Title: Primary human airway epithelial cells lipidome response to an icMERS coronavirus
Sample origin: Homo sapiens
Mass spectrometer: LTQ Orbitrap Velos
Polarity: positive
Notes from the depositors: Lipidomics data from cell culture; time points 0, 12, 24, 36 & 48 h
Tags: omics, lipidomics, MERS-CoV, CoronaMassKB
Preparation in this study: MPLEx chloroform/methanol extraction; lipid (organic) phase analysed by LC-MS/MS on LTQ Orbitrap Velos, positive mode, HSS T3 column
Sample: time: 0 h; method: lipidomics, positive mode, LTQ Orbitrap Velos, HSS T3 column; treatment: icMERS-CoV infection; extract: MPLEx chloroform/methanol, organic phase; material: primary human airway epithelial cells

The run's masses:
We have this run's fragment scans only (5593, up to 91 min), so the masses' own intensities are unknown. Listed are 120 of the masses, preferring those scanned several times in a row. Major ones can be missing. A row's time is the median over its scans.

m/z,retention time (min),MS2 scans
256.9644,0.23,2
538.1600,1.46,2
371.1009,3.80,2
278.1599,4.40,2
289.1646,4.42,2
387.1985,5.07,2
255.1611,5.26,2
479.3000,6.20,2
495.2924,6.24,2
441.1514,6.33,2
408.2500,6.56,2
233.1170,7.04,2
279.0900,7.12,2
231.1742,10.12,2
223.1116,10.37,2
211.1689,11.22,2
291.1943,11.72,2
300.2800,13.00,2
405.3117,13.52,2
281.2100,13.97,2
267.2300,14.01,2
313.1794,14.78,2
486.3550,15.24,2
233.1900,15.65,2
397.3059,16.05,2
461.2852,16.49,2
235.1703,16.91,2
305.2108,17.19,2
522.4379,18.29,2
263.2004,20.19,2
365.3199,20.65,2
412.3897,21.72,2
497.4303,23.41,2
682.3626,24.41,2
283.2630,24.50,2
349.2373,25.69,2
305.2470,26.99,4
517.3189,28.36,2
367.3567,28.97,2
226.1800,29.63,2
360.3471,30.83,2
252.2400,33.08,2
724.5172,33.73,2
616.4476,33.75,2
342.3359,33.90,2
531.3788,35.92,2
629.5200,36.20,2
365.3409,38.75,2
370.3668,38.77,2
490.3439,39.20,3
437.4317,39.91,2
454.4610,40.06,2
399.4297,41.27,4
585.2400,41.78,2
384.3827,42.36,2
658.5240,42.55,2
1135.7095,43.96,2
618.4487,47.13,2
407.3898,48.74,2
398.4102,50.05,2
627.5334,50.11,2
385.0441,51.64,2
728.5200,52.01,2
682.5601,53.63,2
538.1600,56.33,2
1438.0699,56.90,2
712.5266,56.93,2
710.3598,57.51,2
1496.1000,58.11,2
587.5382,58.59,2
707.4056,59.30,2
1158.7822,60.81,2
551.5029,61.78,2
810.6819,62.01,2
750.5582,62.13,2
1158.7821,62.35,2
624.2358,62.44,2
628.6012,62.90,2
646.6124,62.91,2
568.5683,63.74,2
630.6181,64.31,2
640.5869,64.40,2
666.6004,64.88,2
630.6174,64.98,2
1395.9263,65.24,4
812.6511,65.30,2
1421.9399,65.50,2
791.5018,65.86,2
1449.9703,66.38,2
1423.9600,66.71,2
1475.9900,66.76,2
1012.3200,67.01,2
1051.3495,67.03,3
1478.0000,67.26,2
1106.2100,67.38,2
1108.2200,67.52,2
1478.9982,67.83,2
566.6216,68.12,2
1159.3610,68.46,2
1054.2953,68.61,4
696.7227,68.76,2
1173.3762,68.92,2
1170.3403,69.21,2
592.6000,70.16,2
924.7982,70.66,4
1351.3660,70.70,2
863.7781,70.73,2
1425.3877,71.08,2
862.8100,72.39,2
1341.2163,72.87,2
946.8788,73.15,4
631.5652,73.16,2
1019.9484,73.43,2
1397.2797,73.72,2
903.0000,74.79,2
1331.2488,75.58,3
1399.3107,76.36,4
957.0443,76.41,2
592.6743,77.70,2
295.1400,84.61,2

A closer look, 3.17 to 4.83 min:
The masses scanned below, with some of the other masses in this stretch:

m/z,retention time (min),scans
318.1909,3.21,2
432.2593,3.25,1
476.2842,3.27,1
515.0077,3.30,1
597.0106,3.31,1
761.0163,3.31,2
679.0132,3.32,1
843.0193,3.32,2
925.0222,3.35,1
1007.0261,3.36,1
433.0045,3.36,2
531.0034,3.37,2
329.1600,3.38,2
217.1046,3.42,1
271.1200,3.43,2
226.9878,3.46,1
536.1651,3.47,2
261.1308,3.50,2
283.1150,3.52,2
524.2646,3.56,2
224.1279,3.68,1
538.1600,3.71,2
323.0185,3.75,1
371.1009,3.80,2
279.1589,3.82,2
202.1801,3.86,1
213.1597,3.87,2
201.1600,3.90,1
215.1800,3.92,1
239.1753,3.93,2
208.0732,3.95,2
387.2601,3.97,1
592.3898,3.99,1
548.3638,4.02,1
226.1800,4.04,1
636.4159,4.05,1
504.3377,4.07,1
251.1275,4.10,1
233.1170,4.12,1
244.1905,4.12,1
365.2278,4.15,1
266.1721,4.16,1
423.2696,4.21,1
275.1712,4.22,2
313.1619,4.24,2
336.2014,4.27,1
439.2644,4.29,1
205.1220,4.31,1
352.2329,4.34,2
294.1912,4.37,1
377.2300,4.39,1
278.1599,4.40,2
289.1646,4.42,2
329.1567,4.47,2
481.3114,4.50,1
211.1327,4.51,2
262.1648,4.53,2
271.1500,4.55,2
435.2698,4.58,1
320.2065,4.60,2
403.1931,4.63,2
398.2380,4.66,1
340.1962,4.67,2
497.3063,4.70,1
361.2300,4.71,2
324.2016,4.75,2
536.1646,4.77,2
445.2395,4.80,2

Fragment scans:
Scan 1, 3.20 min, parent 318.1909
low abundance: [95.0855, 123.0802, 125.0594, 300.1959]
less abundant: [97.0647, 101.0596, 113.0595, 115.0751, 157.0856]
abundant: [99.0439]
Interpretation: C15H28NO6+; most likely C15H24O6 as [M+NH4]+. No structure assigned. (p = 0.87).
Assigned peaks: m/z 95.0855 C7H11+; m/z 97.0647 C6H9O+; m/z 99.0439 C5H7O2+; m/z 101.0596 C5H9O2+; m/z 113.0595 C6H9O2+; m/z 115.0751 C6H11O2+; m/z 123.0802 C8H11O+; m/z 125.0594 C7H9O2+; m/z 157.0856 C8H13O3+

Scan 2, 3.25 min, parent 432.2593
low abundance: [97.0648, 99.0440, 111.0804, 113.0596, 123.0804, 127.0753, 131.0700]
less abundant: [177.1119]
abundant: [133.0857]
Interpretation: Tentative formulas, best first: C21H38NO8+, score 0.68. The first would be C21H34O8 as [M+NH4]+. Assuming C21H38NO8+: peaks explained: 177.1119 C8H17O4+, 133.0857 C6H13O3+, 113.0596 C6H9O2+, 111.0804 C7H11O+, 99.0440 C5H7O2+, 97.0648 C6H9O+.

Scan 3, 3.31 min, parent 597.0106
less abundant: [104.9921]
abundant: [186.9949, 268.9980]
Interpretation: Reads as salt cluster ion (C14H21O14Na8+). (p = 0.94)

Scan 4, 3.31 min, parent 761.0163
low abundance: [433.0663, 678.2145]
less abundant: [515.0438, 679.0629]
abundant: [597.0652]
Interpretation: Reads as salt cluster ion (C18H27O18Na10+). This scan alone may not settle the call. (p = 0.84)

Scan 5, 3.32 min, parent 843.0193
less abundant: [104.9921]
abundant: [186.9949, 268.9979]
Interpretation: Reads as salt cluster ion (C20H30O20Na11+). (p = 0.66)

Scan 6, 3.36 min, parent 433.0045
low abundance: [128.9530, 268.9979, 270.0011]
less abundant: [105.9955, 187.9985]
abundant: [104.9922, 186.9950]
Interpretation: Reads as salt cluster ion (C10H15O10Na6+). (p = 0.68)

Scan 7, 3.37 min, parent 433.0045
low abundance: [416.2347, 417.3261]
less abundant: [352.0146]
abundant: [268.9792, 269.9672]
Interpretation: Reads as salt cluster ion (C10H15O10Na6+). This scan alone may not settle the call. (p = 0.85)

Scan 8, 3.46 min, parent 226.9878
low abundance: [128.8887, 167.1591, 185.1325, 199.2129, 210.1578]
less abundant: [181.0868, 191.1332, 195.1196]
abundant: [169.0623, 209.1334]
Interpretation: Reads as salt cluster ion (C4H7O5Na4+). This scan alone may not settle the call. (p = 0.95)

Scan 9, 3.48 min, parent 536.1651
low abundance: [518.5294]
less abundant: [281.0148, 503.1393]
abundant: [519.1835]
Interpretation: Likely siloxane background ion. This scan alone may not settle the call. (p = 0.93)

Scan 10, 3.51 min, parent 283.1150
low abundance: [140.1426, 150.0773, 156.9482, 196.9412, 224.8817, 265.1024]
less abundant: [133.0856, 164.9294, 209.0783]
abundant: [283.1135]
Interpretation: By mass alone: 150.0773 C6H8N5+.

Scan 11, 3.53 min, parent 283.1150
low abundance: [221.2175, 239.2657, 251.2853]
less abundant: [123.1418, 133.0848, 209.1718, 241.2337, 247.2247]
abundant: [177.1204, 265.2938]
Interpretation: Composition C12H20NaO6+; not identified further. This scan alone may not settle the call. Much of the strong signal is not assigned to this ion.

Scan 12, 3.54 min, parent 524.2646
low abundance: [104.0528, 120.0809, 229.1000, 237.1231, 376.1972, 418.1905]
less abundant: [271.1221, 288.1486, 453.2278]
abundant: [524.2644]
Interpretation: [M+H]+ of C23H37N7O5S; a weak lead is Met-Arg-Phe-Ala acetate salt, CSCCC(N)C(=O)NC(CCCN=C(N)N)C(=O)NC(Cc1ccccc1)C(=O)NC(C)C(=O)O or something close to it. (p = 0.52). Likely class: Polypeptides.
Assigned peaks: m/z 104.0528 C4H10NS+; m/z 120.0809 C8H10N+; m/z 237.1231 C12H17N2O3+; m/z 376.1972 C18H26N5O4+; m/z 418.1905 C20H28N5O3S+; m/z 453.2278 C20H33N6O4S+ loss of C3H5NO; m/z 524.2644 C23H38N7O5S+ precursor
Structure candidates for C23H37N7O5S [M+H]+, most likely first: Met-Arg-Phe-Ala acetate salt, CSCCC(N)C(=O)NC(CCCN=C(N)N)C(=O)NC(Cc1ccccc1)C(=O)NC(C)C(=O)O (0.12); other (0.88)

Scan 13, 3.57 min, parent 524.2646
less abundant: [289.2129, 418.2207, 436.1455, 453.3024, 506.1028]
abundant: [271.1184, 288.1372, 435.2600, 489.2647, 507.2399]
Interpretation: Tentative composition C31H34N5O3+.

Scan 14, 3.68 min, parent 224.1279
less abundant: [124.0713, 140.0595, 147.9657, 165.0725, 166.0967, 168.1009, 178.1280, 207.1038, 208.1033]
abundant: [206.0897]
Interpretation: Tentative composition C12H18NO3+. Much of the strong signal is not assigned to this ion.

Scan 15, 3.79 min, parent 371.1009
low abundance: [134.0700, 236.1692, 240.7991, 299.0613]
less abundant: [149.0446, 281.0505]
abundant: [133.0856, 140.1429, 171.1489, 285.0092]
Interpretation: By mass alone: 140.1429 C9H18N+, 133.0856 C6H13O3+. Possible markers: 133.0856 (polyethylene glycol unit).

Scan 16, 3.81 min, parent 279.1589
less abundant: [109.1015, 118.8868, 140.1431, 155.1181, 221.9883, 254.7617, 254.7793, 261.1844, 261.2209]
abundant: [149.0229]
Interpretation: C16H23O4+; most likely C16H22O4 as [M+H]+. No structure assigned.

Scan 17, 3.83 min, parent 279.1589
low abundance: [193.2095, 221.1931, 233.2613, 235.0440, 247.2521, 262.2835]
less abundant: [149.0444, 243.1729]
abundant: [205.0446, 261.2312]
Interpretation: Composition C16H23O4+; not identified further. This scan alone may not settle the call. Much of the strong signal is not assigned to this ion.

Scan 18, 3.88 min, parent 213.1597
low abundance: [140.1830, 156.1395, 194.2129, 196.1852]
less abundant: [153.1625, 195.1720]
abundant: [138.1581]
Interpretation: Tentative composition C11H21N2O2+. This scan alone may not settle the call. Much of the strong signal is not assigned to this ion.

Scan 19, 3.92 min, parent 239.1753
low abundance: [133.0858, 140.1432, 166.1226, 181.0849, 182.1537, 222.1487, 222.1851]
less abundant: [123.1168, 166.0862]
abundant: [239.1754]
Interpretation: Tentative composition C13H23N2O2+. (p = 0.51).
Assigned peaks: m/z 123.1168 C9H15+; m/z 140.1432 C9H18N+ loss of C4H5NO2; m/z 166.0862 C9H12NO2+ loss of C4H11N; m/z 166.1226 C10H16NO+ loss of C3H7NO; m/z 182.1537 C11H20NO+ loss of C2H3NO; m/z 222.1487 C13H20NO2+ loss of NH3; m/z 239.1754 C13H23N2O2+ precursor
Structure candidates for C13H22N2O2 [M+H]+, most likely first: 1-(2,2,6,6-tetramethylpiperidin-4-yl)pyrrolidine-2,5-dione, CC1(C)CC(N2C(=O)CCC2=O)CC(C)(C)N1 (0.18); 1-(2,2,6,6-tetramethylpiperidin-4-yl)pyrrolidine-2,4-dione, CC1(C)CC(N2CC(=O)CC2=O)CC(C)(C)N1 (0.04); other (0.78)

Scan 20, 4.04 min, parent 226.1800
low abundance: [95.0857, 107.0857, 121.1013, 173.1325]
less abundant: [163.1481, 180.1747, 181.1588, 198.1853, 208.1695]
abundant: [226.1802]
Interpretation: Composition C13H24NO2+; not identified further. (p = 0.99).
Assigned peaks: m/z 95.0857 C7H11+; m/z 107.0857 C8H11+; m/z 121.1013 C9H13+; m/z 163.1481 C12H19+ loss of CH5NO2; m/z 173.1325 C13H17+ loss of 2 H2O + NH3; m/z 180.1747 C12H22N+ loss of CH2O2; m/z 181.1588 C12H21O+ loss of CH3NO; m/z 198.1853 C12H24NO+ loss of CO; m/z 208.1695 C13H22NO+ loss of H2O; m/z 226.1802 C13H24NO2+ precursor

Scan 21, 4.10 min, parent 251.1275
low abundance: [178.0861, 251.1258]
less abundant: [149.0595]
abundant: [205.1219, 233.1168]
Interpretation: C14H19O4+; most likely C14H18O4 as [M+H]+. No structure assigned. (p = 1.00). Likely class: Organooxygen compounds.
Assigned peaks: m/z 149.0595 C9H9O2+; m/z 205.1219 C13H17O2+ loss of CH2O2; m/z 233.1168 C14H17O3+ loss of H2O; m/z 251.1258 C14H19O4+ precursor
Structure candidates for C14H18O4 [M+H]+, most likely first: 5-(4-ethoxyphenyl)-3-methyl-5-oxopentanoic acid, CCOc1ccc(C(=O)CC(C)CC(=O)O)cc1 (0.22); 6-(4-ethoxyphenyl)-6-oxohexanoic acid, CCOc1ccc(C(=O)CCCCC(=O)O)cc1 (0.17); other (0.61)

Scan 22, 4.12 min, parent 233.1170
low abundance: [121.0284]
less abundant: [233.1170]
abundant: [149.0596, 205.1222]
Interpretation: Appears at about the same time as scan 21, and together they fit one molecule, C14H18O4, as [M+H]+ there and [M+H-H2O]+ here. That would make the ion C14H17O3+.
Assigned peaks: m/z 121.0284 C7H5O2+; m/z 149.0596 C9H9O2+ loss of C5H8O; m/z 205.1222 C13H17O2+ loss of CO; m/z 233.1170 C14H17O3+ precursor

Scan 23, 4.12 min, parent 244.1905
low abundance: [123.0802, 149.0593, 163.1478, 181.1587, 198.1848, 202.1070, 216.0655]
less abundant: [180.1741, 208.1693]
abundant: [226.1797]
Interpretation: C13H26NO3+; most likely C13H25NO3 as [M+H]+. No structure assigned. (p = 0.95).
Assigned peaks: m/z 163.1478 C12H19+; m/z 180.1741 C12H22N+ loss of CH2O2 + H2O; m/z 198.1848 C12H24NO+ loss of CH2O2; m/z 208.1693 C13H22NO+ loss of 2 H2O; m/z 226.1797 C13H24NO2+ loss of H2O
Structure candidates for C13H25NO3 [M+H]+, most likely first: 13-amino-13-oxotridecanoic acid, NC(=O)CCCCCCCCCCCC(=O)O (in silico) (0.08); N-Undecanoylglycine, CCCCCCCCCCC(=O)NCC(=O)O (0.05); NCCCC(=O)CCCCCCCCC(=O)O (in silico) (0.04); other (0.83)

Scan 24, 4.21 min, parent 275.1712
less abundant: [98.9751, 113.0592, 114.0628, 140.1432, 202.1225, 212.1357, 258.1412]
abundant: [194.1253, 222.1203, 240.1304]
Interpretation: By mass alone: 140.1432 C9H18N+.

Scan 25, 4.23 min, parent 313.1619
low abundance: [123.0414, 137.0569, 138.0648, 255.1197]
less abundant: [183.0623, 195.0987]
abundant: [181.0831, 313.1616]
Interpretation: C14H26NaO6+; most likely C14H26O6 as [M+Na]+. No structure assigned. (p = 0.88).
Assigned peaks: m/z 123.0414 C5H8NaO2+; m/z 181.0831 C8H14NaO3+; m/z 183.0623 C7H12NaO4+; m/z 195.0987 C9H16NaO3+; m/z 255.1197 C11H20NaO5+ loss of C3H6O; m/z 313.1616 C14H26NaO6+ precursor

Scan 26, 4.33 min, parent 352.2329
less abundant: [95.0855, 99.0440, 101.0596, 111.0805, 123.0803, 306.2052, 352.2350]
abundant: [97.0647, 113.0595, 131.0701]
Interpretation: C16H34NO7+; most likely C16H30O7 as [M+NH4]+. No structure assigned. (p = 0.86).
Assigned peaks: m/z 95.0855 C7H11+; m/z 97.0647 C6H9O+; m/z 99.0440 C5H7O2+; m/z 101.0596 C5H9O2+; m/z 111.0805 C7H11O+; m/z 113.0595 C6H9O2+; m/z 123.0803 C8H11O+; m/z 131.0701 C6H11O3+; m/z 352.2350 C16H34NO7+ precursor

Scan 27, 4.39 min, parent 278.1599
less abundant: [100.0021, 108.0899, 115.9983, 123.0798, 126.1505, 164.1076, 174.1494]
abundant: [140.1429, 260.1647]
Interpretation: By mass alone: 174.1494 C9H20NO2+, 164.1076 C10H14NO+, 140.1429 C9H18N+.

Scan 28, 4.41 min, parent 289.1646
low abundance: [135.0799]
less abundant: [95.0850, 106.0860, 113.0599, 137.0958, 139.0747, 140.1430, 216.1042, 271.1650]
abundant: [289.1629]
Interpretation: By mass alone: 140.1430 C9H18N+, 137.0958 C9H13O+, 113.0599 C6H9O2+, 106.0860 C4H12NO2+, 95.0850 C7H11+.

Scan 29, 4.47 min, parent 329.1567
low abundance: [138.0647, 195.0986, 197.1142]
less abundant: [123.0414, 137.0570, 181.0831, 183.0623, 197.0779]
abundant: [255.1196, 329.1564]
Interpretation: Tentative formulas, best first: C14H26NaO7+, score 0.15.

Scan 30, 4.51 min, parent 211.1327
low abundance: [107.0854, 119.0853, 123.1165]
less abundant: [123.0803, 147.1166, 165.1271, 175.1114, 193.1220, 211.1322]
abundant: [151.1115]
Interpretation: C12H19O3+; most likely C12H18O3 as [M+H]+. No structure assigned. (p = 0.85).
Assigned peaks: m/z 107.0854 C8H11+; m/z 119.0853 C9H11+ loss of C3H8O3; m/z 123.0803 C8H11O+ loss of C4H8O2; m/z 123.1165 C9H15+ loss of C3H4O3; m/z 147.1166 C11H15+ loss of CH2O2 + H2O; m/z 151.1115 C10H15O+ loss of C2H4O2; m/z 165.1271 C11H17O+ loss of CH2O2; m/z 175.1114 C12H15O+ loss of 2 H2O; m/z 193.1220 C12H17O2+ loss of H2O; m/z 211.1322 C12H19O3+ precursor

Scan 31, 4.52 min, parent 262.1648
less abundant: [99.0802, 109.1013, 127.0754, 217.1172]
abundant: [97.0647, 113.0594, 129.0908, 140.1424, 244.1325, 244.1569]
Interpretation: Tentative composition C12H24NO5+. (p = 0.68).
Assigned peaks: m/z 97.0647 C6H9O+; m/z 99.0802 C6H11O+; m/z 109.1013 C8H13+; m/z 113.0594 C6H9O2+; m/z 127.0754 C7H11O2+; m/z 129.0908 C7H13O2+; m/z 140.1424 C9H18N+

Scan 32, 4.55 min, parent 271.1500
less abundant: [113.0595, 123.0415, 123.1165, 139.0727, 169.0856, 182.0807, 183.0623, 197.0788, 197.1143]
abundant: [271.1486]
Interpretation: Unassigned.

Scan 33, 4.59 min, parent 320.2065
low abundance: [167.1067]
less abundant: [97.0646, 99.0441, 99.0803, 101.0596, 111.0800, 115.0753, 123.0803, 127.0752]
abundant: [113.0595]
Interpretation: C15H30NO6+; most likely C15H26O6 as [M+NH4]+. No structure assigned. (p = 0.95).
Assigned peaks: m/z 97.0646 C6H9O+; m/z 99.0441 C5H7O2+; m/z 99.0803 C6H11O+; m/z 101.0596 C5H9O2+; m/z 111.0800 C7H11O+; m/z 113.0595 C6H9O2+; m/z 115.0753 C6H11O2+; m/z 123.0803 C8H11O+; m/z 127.0752 C7H11O2+; m/z 167.1067 C10H15O2+
Structure candidates for C15H26O6 [M+NH4]+, most likely first: CC1(C)OCC(C2OC(C)(C)OC2C2COC(C)(C)O2)O1 (0.21); other (0.79)

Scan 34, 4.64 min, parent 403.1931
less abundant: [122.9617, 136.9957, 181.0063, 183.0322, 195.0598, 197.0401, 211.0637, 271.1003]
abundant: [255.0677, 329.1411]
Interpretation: Tentative composition C21H25F2N4O2+. (p = 0.58).
Assigned peaks: m/z 195.0598 C14H8F+; m/z 271.1003 C11H13F2N4O2+; m/z 329.1411 C17H18FN4O2+ loss of C4H7F

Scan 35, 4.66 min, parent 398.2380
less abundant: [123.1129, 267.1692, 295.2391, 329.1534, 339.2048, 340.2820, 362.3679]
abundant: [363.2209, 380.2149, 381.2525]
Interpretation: Tentative composition C17H36NO9+. This ion alone may not settle the call. Much of the strong signal is not assigned to this ion.

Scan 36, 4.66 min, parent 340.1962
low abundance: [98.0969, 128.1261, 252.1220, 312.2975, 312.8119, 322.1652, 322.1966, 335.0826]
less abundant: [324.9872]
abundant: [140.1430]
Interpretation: Tentative composition C14H30NO8+. This ion alone may not settle the call. (p = 0.66).
Assigned peaks: m/z 252.1220 C13H18NO4+

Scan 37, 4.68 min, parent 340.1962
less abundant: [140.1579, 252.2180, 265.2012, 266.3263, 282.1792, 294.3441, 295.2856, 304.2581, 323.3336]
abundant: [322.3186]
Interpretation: Tentative composition C14H30NO8+. This ion alone may not settle the call. Much of the strong signal is not assigned to this ion.

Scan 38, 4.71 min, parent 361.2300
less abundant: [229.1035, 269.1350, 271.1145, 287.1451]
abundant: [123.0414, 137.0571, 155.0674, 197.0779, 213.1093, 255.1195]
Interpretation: No confident match or formula.

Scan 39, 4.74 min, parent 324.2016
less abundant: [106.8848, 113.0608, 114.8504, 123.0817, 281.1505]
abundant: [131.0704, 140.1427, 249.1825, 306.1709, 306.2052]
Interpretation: By mass alone: 140.1427 C9H18N+, 131.0704 C6H11O3+.

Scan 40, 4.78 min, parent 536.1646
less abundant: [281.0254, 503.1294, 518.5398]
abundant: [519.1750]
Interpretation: Likely siloxane background ion. This scan alone may not settle the call. (p = 0.93)

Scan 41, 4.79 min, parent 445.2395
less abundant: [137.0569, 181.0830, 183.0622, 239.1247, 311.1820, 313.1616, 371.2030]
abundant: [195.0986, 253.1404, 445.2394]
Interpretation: Tentative composition C20H38NaO9+. (p = 0.69).
Assigned peaks: m/z 137.0569 C6H10NaO2+; m/z 181.0830 C8H14NaO3+; m/z 183.0622 C7H12NaO4+; m/z 195.0986 C9H16NaO3+; m/z 239.1247 C11H20NaO4+; m/z 253.1404 C12H22NaO4+; m/z 311.1820 C15H28NaO5+; m/z 313.1616 C14H26NaO6+; m/z 371.2030 C17H32NaO7+ loss of C3H6O2; m/z 445.2394 C20H38NaO9+ precursor

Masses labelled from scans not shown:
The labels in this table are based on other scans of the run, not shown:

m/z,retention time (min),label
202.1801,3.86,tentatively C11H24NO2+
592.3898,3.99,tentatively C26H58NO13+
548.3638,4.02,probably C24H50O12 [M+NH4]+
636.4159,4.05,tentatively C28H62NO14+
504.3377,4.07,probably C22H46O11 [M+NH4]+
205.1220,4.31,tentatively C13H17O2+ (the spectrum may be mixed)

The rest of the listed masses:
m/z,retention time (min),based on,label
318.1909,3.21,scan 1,probably C15H24O6 [M+NH4]+
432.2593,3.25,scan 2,unknown
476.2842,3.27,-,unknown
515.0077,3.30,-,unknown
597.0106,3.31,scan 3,probably a salt cluster ion
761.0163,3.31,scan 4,probably a salt cluster ion
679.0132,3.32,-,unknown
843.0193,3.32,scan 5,probably a salt cluster ion
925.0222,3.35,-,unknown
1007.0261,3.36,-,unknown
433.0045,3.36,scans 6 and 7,probably a salt cluster ion
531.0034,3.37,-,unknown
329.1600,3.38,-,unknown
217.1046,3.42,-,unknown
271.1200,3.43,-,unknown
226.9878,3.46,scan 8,probably a salt cluster ion
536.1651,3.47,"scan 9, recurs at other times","probably a siloxane background ion (perhaps background, or a peak's tail)"
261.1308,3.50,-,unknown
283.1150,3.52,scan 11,probably C12H20NaO6+ (the spectrum may be mixed)
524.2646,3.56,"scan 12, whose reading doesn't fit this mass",unknown
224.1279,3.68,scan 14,tentatively C12H18NO3+ (the spectrum may be mixed)
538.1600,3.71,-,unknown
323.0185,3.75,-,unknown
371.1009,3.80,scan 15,unknown
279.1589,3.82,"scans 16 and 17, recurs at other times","probably C16H22O4 [M+H]+ (perhaps background, or a peak's tail)"
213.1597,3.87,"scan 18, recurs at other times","tentatively C11H21N2O2+ (the spectrum may be mixed) (perhaps background, or a peak's tail)"
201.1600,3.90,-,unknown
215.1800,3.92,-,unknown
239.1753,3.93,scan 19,tentatively C13H23N2O2+
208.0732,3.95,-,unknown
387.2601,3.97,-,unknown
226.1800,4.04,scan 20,C13H24NO2+
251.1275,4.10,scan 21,probably C14H18O4 [M+H]+
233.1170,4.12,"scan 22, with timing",probably [M+H-H2O]+ of the molecule that gives 251.1275 (C14H18O4)
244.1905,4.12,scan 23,probably C13H25NO3 [M+H]+
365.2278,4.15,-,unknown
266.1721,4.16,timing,probably [M+Na]+ of the molecule that gives 244.1905 (C13H25NO3)
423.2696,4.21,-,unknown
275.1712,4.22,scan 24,unknown
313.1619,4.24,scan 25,probably C14H26O6 [M+Na]+
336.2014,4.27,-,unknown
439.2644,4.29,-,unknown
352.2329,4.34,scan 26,probably C16H30O7 [M+NH4]+
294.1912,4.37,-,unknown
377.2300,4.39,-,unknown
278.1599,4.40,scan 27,unknown
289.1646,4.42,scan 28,unknown
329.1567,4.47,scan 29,unknown
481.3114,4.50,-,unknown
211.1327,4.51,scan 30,probably C12H18O3 [M+H]+
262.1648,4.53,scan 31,tentatively C12H24NO5+
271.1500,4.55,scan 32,unknown
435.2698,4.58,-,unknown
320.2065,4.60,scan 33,probably C15H26O6 [M+NH4]+
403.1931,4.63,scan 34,tentatively C21H25F2N4O2+
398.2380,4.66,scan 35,tentatively C17H36NO9+ (the spectrum may be mixed)
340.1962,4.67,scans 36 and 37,tentatively C14H30NO8+
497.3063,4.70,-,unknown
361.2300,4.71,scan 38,unknown
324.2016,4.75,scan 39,unknown
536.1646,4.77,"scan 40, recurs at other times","probably a siloxane background ion (perhaps background, or a peak's tail)"
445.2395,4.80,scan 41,tentatively C20H38NaO9+

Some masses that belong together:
- At 4.10 min, 2 masses probably come from one molecule, C14H18O4: 251.1275 [M+H]+ and 233.1170 [M+H-H2O]+.
- At 4.12 min, 2 masses probably come from one molecule, C13H25NO3: 244.1905 [M+H]+ and 266.1721 [M+Na]+.